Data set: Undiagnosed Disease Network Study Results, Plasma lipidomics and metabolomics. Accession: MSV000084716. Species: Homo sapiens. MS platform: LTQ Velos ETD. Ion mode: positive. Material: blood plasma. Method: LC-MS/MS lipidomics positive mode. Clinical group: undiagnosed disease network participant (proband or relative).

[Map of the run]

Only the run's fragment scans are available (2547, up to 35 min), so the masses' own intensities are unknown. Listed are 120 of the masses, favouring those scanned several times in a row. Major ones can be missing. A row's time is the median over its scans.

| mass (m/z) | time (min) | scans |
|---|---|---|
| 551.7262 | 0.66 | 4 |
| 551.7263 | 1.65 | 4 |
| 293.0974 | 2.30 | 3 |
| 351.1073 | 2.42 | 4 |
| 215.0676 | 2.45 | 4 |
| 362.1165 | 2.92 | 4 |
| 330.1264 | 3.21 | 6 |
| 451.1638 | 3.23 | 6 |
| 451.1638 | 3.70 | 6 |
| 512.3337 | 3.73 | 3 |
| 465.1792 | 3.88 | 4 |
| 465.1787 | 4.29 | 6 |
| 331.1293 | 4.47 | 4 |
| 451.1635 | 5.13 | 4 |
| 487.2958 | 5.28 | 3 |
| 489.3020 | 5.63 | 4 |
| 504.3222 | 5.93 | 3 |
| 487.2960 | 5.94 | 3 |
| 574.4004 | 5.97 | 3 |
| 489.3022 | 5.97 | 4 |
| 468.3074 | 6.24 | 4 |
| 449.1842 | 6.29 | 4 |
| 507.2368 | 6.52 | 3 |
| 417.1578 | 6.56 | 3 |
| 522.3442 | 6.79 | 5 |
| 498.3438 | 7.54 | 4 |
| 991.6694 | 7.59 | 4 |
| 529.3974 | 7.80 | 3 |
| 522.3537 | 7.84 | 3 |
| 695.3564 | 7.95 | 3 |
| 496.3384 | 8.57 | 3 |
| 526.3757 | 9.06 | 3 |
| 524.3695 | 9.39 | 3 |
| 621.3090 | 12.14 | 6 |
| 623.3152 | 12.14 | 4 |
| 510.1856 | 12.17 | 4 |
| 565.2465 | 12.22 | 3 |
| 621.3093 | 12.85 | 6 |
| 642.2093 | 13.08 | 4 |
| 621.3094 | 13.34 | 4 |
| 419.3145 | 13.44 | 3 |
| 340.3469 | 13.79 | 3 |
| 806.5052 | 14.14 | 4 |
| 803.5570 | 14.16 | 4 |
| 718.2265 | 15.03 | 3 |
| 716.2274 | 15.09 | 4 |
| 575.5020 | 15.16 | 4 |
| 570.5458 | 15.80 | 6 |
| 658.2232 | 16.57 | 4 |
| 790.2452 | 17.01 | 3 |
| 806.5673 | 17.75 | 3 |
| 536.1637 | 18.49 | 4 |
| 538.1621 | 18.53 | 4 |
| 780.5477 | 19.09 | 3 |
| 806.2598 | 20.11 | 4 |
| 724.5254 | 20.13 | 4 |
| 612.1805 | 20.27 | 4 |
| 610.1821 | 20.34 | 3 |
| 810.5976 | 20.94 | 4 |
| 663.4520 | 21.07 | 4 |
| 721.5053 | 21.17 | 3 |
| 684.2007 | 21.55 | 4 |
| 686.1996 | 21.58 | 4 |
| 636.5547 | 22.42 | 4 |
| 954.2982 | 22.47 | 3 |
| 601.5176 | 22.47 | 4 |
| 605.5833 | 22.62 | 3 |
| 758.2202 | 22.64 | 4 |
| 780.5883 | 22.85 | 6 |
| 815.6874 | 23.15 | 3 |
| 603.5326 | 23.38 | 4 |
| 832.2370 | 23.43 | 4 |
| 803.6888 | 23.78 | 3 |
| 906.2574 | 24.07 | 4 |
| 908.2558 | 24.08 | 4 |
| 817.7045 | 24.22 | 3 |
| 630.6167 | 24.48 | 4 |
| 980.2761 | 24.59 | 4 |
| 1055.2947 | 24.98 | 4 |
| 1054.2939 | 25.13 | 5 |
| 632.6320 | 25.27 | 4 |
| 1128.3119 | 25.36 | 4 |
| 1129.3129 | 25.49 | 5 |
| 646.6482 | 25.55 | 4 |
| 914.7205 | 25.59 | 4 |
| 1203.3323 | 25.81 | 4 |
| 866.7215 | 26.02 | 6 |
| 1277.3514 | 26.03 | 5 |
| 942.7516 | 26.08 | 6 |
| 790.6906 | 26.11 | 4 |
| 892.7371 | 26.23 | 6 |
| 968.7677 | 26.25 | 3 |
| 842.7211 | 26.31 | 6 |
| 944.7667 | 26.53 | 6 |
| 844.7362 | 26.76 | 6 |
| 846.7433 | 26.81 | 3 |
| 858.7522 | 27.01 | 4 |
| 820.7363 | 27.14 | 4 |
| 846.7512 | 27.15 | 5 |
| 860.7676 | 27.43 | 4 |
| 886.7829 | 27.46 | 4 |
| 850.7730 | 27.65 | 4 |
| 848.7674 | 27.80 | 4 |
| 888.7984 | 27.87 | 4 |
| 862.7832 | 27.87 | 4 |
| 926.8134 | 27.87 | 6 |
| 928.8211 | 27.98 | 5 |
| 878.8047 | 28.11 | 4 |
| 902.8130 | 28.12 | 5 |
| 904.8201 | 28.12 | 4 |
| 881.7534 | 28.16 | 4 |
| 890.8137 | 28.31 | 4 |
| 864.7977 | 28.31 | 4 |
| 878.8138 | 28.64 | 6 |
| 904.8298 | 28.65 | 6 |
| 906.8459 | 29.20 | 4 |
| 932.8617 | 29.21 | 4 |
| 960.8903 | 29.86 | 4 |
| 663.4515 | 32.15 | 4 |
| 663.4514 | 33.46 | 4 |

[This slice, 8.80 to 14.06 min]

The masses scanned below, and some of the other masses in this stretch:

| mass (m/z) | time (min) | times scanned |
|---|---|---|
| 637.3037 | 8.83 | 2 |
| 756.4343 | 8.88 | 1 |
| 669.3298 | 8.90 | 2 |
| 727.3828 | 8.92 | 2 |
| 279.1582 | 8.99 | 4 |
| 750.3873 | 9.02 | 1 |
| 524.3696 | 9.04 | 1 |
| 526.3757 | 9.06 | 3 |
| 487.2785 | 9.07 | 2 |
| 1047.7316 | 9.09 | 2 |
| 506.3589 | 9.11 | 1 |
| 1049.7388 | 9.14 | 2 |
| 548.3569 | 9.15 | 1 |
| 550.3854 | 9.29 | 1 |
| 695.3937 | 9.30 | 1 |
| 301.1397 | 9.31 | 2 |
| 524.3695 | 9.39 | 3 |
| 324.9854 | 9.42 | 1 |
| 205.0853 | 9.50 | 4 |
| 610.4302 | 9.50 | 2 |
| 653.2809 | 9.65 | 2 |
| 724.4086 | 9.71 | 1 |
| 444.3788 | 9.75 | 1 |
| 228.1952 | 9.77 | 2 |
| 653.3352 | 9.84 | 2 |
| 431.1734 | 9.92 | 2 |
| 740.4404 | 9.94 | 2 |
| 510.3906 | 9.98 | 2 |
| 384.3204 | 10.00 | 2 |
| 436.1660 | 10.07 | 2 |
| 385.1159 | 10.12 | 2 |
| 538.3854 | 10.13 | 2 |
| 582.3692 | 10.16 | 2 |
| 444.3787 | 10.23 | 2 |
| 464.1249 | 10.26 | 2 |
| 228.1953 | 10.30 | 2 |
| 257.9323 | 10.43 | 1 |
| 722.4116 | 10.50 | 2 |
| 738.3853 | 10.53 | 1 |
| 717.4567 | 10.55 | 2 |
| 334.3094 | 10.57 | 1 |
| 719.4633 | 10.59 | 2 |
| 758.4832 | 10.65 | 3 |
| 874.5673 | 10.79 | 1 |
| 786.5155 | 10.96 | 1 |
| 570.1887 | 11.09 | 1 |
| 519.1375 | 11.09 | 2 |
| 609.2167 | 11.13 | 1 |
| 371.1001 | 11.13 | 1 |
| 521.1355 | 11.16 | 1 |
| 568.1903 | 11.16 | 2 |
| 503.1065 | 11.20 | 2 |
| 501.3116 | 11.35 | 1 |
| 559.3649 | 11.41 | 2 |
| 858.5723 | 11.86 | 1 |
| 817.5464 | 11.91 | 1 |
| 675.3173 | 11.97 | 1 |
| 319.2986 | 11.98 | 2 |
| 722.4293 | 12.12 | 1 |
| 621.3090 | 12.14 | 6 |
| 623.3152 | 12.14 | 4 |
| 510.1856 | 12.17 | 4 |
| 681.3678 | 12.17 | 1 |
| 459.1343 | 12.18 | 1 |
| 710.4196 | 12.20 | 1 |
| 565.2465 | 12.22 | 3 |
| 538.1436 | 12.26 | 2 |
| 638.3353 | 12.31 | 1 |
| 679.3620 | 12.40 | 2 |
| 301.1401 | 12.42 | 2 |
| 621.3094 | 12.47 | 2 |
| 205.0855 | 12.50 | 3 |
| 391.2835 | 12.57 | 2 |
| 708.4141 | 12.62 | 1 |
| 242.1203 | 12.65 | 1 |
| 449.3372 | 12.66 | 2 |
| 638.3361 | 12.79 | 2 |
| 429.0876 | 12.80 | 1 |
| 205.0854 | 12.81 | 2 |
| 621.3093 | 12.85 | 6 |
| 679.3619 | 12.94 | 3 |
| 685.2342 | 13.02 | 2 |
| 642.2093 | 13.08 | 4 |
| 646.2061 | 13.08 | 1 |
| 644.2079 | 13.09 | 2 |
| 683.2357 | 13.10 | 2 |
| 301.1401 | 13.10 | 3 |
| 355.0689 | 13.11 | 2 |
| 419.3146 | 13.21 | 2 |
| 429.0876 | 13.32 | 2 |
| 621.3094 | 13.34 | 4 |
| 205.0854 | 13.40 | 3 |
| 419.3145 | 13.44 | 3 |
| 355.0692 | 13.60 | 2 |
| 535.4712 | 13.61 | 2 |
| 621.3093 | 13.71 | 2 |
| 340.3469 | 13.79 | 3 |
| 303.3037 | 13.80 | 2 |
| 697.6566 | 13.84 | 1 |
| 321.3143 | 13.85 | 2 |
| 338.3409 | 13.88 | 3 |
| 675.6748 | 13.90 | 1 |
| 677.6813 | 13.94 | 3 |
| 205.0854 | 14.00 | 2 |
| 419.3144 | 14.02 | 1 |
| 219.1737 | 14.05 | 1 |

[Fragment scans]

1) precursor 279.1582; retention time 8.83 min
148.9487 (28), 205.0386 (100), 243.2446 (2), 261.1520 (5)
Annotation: Ion formula probably C16H23O4+. Much of the strong signal is not assigned to this ion.

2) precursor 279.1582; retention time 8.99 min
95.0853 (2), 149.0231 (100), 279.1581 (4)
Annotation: C16H23O4+; most likely C16H22O4 as [M+H]+. No structure assigned. Estimated probability 0.80.
Annotated peaks: 149.0231 C8H5O3+ (loss of C8H18O); 279.1581 C16H23O4+ precursor
Structure candidates for C16H22O4 [M+H]+, most likely first: Dibutyl phthalate, CCCCOC(=O)c1ccccc1C(=O)OCCCC, p=27%; Diisobutyl phthalate, CC(C)COC(=O)c1ccccc1C(=O)OCC(C)C, p=5%; Octyl hydrogen phthalate, CCCCCCCCOC(=O)c1ccccc1C(=O)O, p=5%; none of these, p=63%

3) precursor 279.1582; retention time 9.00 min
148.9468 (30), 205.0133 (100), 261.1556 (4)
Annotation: Ion formula probably C16H23O4+. Much of the strong signal is not assigned to this ion.

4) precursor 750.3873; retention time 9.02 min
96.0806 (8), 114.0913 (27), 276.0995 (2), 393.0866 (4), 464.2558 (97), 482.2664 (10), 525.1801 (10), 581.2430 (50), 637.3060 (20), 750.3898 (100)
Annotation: Low-mass fragments fit 114.0913 C6H12NO+, 96.0806 C6H10N+. Formula candidates: C48H52N3O5+ 0.13. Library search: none.

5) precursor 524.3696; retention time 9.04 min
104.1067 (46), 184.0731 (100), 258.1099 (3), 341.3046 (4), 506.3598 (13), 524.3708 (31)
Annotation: [M+H]+ of LPC 18:0, C26H54NO7P (rule-based lipid annotation).
Annotated peaks: 104.1067 C5H14NO+; 184.0731 C5H15NO4P+; 341.3046 C21H41O3+ (loss of C5H14NO4P); 506.3598 C26H53NO6P+ (loss of H2O); 524.3708 C26H55NO7P+ precursor

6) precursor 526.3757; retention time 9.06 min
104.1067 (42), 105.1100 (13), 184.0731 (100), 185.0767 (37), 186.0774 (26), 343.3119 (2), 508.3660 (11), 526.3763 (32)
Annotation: Composition C26H55NO7P+; not identified further. The selected precursor is its M+2 isotope peak. Estimated probability 0.97.

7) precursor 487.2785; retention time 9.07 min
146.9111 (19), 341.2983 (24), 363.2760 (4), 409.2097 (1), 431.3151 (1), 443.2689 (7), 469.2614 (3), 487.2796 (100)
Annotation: Ion formula probably C23H45NaO7P+. This scan alone may not settle the call.

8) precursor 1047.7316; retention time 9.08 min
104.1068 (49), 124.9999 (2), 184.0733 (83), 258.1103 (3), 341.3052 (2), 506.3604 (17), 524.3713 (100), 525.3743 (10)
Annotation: Appears at about the same time as scan 5, and the two masses fit one molecule, C26H54NO7P, as [M+H]+ there and [2M+H]+ here. The ion is then C52H109N2O14P2+.
Annotated peaks: 104.1068 C5H14NO+; 184.0733 C5H15NO4P+

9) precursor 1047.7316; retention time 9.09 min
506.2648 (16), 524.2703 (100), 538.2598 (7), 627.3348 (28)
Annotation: Comes out with scan 5, and the two masses fit one molecule, C26H54NO7P, as [M+H]+ there and [2M+H]+ here. That would make the ion C52H109N2O14P2+.

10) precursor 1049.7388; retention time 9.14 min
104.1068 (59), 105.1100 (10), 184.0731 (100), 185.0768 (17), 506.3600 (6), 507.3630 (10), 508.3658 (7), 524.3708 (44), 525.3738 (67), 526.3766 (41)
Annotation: Ion formula probably C52H109N2O14P2+. The selected precursor is its M+2 isotope peak.

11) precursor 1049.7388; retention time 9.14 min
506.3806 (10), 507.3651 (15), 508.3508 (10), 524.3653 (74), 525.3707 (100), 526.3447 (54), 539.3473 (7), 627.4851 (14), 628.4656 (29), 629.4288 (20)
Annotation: Ion formula probably C52H109N2O14P2+. The selected precursor is its M+2 isotope peak.

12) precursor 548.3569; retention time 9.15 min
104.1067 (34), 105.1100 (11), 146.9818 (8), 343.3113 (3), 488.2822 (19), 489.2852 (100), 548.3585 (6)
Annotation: Ion formula probably C26H54NNaO7P+. The selected precursor is its M+2 isotope peak.

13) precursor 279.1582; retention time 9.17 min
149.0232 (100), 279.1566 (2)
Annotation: C16H23O4+; most likely C16H22O4 as [M+H]+. No structure assigned. This scan alone may not settle the call. Estimated probability 0.89.
Annotated peaks: 149.0232 C8H5O3+ (loss of C8H18O); 279.1566 C16H23O4+ precursor

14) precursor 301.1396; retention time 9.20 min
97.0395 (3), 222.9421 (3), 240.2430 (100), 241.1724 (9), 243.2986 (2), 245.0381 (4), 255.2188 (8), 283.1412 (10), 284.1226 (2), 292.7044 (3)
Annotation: Composition C16H22NaO4+; not identified further. This ion alone may not settle the call.

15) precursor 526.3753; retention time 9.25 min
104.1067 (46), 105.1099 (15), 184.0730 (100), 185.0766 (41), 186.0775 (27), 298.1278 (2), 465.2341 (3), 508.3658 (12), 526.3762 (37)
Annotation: Composition C26H55NO7P+; not identified further. The selected precursor is its M+2 isotope peak. Estimated probability 0.91.

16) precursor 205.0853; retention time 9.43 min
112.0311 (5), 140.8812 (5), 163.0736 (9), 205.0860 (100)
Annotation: Ion formula probably C12H13O3+. This scan alone may not settle the call.

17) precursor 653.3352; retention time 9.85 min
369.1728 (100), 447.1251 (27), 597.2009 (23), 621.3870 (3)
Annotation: Best formula C36H41FN8O3 as [M+H]+; not identified further.
Annotated peaks: 447.1251 C29H18FNO3+•

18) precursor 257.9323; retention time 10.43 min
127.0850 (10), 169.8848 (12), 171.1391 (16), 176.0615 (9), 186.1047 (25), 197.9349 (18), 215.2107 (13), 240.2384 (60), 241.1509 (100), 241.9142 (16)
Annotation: No formula scored well. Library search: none.

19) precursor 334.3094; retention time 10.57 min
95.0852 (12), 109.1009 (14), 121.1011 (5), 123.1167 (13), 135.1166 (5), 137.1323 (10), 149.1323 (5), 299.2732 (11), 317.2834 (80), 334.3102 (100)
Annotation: Composition C22H40NO+; not identified further. Estimated probability 1.00.
Annotated peaks: 95.0852 C7H11+; 109.1009 C8H13+; 121.1011 C9H13+; 123.1167 C9H15+; 135.1166 C10H15+ (loss of C12H25NO); 137.1323 C10H17+ (loss of C12H23NO); 149.1323 C11H17+ (loss of C11H23NO); 299.2732 C22H35+ (loss of H2O + NH3); 317.2834 C22H37O+ (loss of NH3); 334.3102 C22H40NO+ precursor

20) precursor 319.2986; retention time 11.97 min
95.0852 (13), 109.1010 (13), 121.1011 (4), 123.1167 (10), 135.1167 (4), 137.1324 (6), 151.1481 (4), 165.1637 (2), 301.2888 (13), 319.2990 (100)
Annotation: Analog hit: FA 18:2 | [M+H-H2O]+ | delta +56.0626 | +C4H8. That gives C22H39O+. Suggests C4H8 more (longer chain). The scaffold is a hypothesis.
Annotated peaks: 95.0852 C7H11+; 109.1010 C8H13+; 121.1011 C9H13+ (loss of C13H26O); 123.1167 C9H15+ (loss of C13H24O); 135.1167 C10H15+ (loss of C12H24O); 137.1324 C10H17+ (loss of C12H22O); 151.1481 C11H19+ (loss of C11H20O); 165.1637 C12H21+ (loss of C10H18O); 301.2888 C22H37+ (loss of H2O); 319.2990 C22H39O+ precursor

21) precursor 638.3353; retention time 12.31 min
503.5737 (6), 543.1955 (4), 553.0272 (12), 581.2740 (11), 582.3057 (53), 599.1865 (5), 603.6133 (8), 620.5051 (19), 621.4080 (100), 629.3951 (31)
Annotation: Ion formula probably C33H54NO7P2+. This ion alone may not settle the call. Much of the strong signal is not assigned to this ion.

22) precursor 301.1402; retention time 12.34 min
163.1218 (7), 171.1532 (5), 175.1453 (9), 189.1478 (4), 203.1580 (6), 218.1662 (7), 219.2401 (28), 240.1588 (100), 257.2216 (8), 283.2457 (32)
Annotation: Ion formula probably C16H22NaO4+. This scan alone may not settle the call.

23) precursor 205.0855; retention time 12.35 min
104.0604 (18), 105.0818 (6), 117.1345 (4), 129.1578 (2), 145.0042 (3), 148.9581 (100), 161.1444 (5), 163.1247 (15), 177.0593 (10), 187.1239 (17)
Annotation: Composition C12H13O3+; not identified further. This scan alone may not settle the call. Much of the strong signal is not assigned to this ion.

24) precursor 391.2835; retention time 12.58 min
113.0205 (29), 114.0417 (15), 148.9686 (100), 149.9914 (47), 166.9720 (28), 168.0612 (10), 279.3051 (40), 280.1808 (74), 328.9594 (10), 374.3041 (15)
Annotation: Ion formula probably C24H39O4+. This scan alone may not settle the call. Much of the strong signal is not assigned to this ion.

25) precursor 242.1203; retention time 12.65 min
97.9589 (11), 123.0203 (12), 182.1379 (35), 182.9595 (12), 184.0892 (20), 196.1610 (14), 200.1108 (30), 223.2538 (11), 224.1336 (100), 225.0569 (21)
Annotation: Ion formula probably C12H20NO2S+. This scan alone may not settle the call. Much of the strong signal is not assigned to this ion.

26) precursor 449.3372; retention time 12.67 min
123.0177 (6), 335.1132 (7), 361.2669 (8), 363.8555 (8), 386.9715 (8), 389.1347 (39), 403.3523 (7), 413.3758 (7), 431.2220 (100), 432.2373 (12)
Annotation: Ion formula probably C26H45N2O4+. This scan alone may not settle the call. Much of the strong signal is not assigned to this ion.

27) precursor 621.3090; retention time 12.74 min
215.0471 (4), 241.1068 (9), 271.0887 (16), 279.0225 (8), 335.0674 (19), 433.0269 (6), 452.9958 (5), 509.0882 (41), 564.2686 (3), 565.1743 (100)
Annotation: Composition C33H51O7P2+; not identified further. This scan alone may not settle the call. Much of the strong signal is not assigned to this ion.

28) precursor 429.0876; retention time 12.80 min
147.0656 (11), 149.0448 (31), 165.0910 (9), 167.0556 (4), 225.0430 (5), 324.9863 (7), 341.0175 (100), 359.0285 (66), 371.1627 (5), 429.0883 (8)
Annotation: Likely siloxane background ion. Estimated probability 0.95.

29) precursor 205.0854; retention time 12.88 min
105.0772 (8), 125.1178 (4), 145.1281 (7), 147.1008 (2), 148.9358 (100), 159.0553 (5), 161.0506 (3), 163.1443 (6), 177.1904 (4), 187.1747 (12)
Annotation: Ion formula probably C12H13O3+. This scan alone may not settle the call. Much of the strong signal is not assigned to this ion.

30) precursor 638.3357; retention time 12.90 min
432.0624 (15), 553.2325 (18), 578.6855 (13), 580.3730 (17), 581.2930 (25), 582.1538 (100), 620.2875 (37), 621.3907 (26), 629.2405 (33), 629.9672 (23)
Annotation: Ion formula probably C33H54NO7P2+. This ion alone may not settle the call. Much of the strong signal is not assigned to this ion.

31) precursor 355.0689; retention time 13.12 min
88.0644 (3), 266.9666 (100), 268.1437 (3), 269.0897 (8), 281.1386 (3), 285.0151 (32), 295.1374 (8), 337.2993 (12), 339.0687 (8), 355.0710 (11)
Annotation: Likely siloxane background ion. This scan alone may not settle the call. Estimated probability 0.93.

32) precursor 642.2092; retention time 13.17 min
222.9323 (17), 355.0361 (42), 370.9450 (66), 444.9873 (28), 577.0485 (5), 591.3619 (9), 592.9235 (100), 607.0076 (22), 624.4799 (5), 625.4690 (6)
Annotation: Likely siloxane background ion. This scan alone may not settle the call. Estimated probability 0.93.

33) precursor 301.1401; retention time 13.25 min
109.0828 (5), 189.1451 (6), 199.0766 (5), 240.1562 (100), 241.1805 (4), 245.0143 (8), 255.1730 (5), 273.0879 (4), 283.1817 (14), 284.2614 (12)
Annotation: Composition C16H22NaO4+; not identified further. This ion alone may not settle the call.

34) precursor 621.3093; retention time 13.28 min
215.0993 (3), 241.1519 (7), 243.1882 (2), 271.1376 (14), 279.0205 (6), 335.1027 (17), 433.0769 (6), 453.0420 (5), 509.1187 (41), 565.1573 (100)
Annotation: Composition C33H51O7P2+; not identified further. This scan alone may not settle the call. Much of the strong signal is not assigned to this ion.

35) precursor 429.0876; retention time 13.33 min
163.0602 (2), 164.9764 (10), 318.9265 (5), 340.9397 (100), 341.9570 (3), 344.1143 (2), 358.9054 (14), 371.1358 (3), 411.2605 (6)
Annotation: Likely siloxane background ion. This scan alone may not settle the call. Estimated probability 0.93.

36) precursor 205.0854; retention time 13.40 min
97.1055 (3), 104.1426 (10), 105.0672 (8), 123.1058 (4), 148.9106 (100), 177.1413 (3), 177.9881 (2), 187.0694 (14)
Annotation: Ion formula probably C12H13O3+. This scan alone may not settle the call. Much of the strong signal is not assigned to this ion.

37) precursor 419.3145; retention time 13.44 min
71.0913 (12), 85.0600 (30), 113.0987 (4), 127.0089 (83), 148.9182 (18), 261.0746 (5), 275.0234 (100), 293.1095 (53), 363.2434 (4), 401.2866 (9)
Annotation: Composition C26H43O4+; not identified further. This scan alone may not settle the call. Much of the strong signal is not assigned to this ion.

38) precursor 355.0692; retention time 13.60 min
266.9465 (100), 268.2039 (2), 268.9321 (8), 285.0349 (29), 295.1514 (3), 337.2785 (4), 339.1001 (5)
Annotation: Likely siloxane background ion. This scan alone may not settle the call. Estimated probability 0.93.

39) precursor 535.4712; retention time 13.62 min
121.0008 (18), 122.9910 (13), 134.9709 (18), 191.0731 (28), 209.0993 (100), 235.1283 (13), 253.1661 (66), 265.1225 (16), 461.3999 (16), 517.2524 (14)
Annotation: Composition C34H63O4+; not identified further. This scan alone may not settle the call. Much of the strong signal is not assigned to this ion.

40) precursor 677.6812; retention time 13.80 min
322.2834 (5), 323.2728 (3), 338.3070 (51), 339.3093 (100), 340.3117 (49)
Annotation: Ion formula probably C44H87N2O2+. The selected precursor is its M+2 isotope peak.

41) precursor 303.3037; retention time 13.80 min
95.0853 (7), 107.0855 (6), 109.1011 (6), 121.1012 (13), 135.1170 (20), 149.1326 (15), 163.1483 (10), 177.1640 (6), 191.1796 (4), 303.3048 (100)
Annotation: Composition C22H39+; not identified further. Estimated probability 1.00.
Annotated peaks: 95.0853 C7H11+; 107.0855 C8H11+ (loss of C14H28); 109.1011 C8H13+ (loss of C14H26); 121.1012 C9H13+ (loss of C13H26); 135.1170 C10H15+ (loss of C12H24); 149.1326 C11H17+ (loss of C11H22); 163.1483 C12H19+ (loss of C10H20); 177.1640 C13H21+ (loss of C9H18); 191.1796 C14H23+ (loss of C8H16); 303.3048 C22H39+ precursor

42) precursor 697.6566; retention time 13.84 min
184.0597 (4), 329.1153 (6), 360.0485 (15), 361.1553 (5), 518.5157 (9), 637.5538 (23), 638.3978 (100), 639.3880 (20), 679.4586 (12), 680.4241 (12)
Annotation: Composition C44H86N2NaO2+; not identified further. This ion alone may not settle the call. Much of the strong signal is not assigned to this ion.

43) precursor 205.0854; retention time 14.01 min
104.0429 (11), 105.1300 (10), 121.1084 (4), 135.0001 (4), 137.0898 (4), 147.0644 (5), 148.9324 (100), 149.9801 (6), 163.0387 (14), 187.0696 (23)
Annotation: Ion formula probably C12H13O3+. This scan alone may not settle the call. Much of the strong signal is not assigned to this ion.

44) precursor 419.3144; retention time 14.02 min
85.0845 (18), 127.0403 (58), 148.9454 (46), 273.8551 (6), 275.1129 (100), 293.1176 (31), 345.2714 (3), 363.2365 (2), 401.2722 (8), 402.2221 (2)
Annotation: Composition C26H43O4+; not identified further. This scan alone may not settle the call. Much of the strong signal is not assigned to this ion.

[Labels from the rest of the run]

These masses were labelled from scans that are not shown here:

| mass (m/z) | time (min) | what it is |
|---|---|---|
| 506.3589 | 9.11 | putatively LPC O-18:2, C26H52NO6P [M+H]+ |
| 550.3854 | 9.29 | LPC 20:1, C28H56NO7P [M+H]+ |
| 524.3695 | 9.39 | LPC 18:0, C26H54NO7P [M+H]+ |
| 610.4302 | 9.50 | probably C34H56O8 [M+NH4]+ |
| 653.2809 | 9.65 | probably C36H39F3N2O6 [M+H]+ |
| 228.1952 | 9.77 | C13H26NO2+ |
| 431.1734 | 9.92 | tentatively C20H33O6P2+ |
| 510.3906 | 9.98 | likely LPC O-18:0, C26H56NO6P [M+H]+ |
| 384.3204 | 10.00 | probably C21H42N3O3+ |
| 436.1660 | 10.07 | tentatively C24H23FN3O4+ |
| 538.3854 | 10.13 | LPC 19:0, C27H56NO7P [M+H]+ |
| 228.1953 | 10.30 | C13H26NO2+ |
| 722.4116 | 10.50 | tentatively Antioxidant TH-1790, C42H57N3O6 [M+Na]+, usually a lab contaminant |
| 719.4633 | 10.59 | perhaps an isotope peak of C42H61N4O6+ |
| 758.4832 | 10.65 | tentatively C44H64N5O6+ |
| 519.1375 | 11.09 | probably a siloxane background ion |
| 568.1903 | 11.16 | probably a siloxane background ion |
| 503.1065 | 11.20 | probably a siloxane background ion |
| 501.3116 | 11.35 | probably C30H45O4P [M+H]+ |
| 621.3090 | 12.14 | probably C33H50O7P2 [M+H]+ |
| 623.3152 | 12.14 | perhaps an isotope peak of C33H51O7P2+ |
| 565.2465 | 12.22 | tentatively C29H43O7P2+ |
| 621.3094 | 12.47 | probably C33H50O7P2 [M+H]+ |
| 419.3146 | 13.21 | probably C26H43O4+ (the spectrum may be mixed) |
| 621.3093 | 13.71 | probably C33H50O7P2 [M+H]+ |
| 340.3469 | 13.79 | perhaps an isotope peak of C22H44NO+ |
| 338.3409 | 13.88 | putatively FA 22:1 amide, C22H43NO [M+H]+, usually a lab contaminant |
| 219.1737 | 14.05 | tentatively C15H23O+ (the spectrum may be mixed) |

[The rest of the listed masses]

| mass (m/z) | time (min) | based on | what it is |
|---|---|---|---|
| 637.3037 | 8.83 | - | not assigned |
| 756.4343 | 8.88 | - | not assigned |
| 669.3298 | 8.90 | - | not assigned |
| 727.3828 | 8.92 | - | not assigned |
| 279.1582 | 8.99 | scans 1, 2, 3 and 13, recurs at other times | probably C16H22O4 [M+H]+ (perhaps background, or a peak's tail) |
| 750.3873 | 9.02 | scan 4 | not assigned |
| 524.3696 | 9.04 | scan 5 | LPC 18:0, C26H54NO7P [M+H]+ |
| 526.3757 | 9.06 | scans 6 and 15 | perhaps an isotope peak of C26H55NO7P+ |
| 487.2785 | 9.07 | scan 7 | tentatively C23H45NaO7P+ |
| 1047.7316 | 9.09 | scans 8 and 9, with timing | probably [2M+H]+ of the molecule that gives 524.3696 (LPC 18:0) |
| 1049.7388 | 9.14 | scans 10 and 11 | perhaps an isotope peak of C52H109N2O14P2+ |
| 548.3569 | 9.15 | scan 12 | perhaps an isotope peak of C26H54NNaO7P+ |
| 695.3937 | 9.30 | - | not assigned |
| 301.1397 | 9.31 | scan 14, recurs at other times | probably C16H22NaO4+ (perhaps background, or a peak's tail) |
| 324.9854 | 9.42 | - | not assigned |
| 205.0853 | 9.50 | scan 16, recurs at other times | tentatively C12H13O3+ (perhaps background, or a peak's tail) |
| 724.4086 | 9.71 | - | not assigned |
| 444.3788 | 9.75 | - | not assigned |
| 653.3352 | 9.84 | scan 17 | probably C36H41FN8O3 [M+H]+ |
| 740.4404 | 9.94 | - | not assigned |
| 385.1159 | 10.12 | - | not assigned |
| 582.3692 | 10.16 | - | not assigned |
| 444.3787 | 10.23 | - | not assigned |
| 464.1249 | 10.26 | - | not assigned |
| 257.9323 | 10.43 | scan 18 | not assigned |
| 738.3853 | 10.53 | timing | probably [M+K]+ of the molecule that gives 722.4116 (tentatively Antioxidant TH-1790), usually a lab contaminant |
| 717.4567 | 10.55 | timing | probably [M+NH4]+ of the molecule that gives 722.4116 (tentatively Antioxidant TH-1790), usually a lab contaminant |
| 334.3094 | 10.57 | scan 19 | C22H40NO+ |
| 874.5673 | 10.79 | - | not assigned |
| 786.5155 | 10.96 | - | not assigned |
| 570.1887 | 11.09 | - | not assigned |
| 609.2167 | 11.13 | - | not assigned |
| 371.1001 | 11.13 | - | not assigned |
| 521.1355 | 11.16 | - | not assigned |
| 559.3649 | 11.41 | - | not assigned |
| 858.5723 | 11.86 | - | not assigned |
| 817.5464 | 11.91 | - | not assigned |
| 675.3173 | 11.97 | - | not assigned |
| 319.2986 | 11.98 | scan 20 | C22H39O+ |
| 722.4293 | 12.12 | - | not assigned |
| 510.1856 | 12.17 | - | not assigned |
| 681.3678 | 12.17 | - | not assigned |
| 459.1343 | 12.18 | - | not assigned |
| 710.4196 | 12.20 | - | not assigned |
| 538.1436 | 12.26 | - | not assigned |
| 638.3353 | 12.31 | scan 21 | tentatively C33H54NO7P2+ (the spectrum may be mixed) |
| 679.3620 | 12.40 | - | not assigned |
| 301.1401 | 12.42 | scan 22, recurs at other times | tentatively C16H22NaO4+ (perhaps background, or a peak's tail) |
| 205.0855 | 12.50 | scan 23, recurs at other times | probably C12H13O3+ (the spectrum may be mixed) (perhaps background, or a peak's tail) |
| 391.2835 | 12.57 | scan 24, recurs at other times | tentatively C24H39O4+ (the spectrum may be mixed) (perhaps background, or a peak's tail) |
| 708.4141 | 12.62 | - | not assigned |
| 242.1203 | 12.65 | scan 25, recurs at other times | tentatively C12H20NO2S+ (the spectrum may be mixed) (perhaps background, or a peak's tail) |
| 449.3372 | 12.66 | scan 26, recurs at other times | tentatively C26H45N2O4+ (the spectrum may be mixed) (perhaps background, or a peak's tail) |
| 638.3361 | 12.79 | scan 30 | tentatively C33H54NO7P2+ (the spectrum may be mixed) |
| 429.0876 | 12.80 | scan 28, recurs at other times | probably a siloxane background ion (perhaps background, or a peak's tail) |
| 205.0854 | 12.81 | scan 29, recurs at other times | tentatively C12H13O3+ (the spectrum may be mixed) (perhaps background, or a peak's tail) |
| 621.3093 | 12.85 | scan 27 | probably C33H51O7P2+ (the spectrum may be mixed) |
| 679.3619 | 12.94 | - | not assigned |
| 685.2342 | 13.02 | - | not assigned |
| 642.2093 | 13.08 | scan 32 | probably a siloxane background ion |
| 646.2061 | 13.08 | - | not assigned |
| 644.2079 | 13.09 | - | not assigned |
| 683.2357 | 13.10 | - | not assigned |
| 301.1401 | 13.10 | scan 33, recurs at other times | probably C16H22NaO4+ (perhaps background, or a peak's tail) |
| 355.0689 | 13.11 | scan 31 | probably a siloxane background ion |
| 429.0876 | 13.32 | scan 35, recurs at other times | probably a siloxane background ion (perhaps background, or a peak's tail) |
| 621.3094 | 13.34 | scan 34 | probably C33H51O7P2+ (the spectrum may be mixed) |
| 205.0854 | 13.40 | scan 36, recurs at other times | tentatively C12H13O3+ (the spectrum may be mixed) (perhaps background, or a peak's tail) |
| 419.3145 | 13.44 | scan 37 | probably C26H43O4+ (the spectrum may be mixed) |
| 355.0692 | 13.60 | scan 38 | probably a siloxane background ion |
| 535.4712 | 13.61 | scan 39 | probably C34H63O4+ (the spectrum may be mixed) |
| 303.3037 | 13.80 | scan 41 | C22H39+ |
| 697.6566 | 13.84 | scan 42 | probably C44H86N2NaO2+ (the spectrum may be mixed) |
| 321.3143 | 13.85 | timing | probably [M+H-NH3]+ of the molecule that gives 338.3409 (putatively FA 22:1 amide), usually a lab contaminant |
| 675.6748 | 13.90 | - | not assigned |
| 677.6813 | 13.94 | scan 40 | perhaps an isotope peak of C44H87N2O2+ |
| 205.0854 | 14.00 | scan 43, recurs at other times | tentatively C12H13O3+ (the spectrum may be mixed) (perhaps background, or a peak's tail) |
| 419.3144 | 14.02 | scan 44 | probably C26H43O4+ (the spectrum may be mixed) |

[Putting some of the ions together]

- At 9.04 min, 2 masses probably come from one molecule, LPC 18:0 (C26H54NO7P): 524.3696 [M+H]+ and 1047.7316 [2M+H]+.
- At 10.50 min, 3 masses probably come from one molecule, tentatively Antioxidant TH-1790 (C42H57N3O6), usually a lab contaminant: 722.4116 [M+Na]+, 717.4567 [M+NH4]+ and 738.3853 [M+K]+.
- At 13.88 min, 2 masses probably come from one molecule, putatively FA 22:1 amide (C22H43NO), usually a lab contaminant: 338.3409 [M+H]+ and 321.3143 [M+H-NH3]+.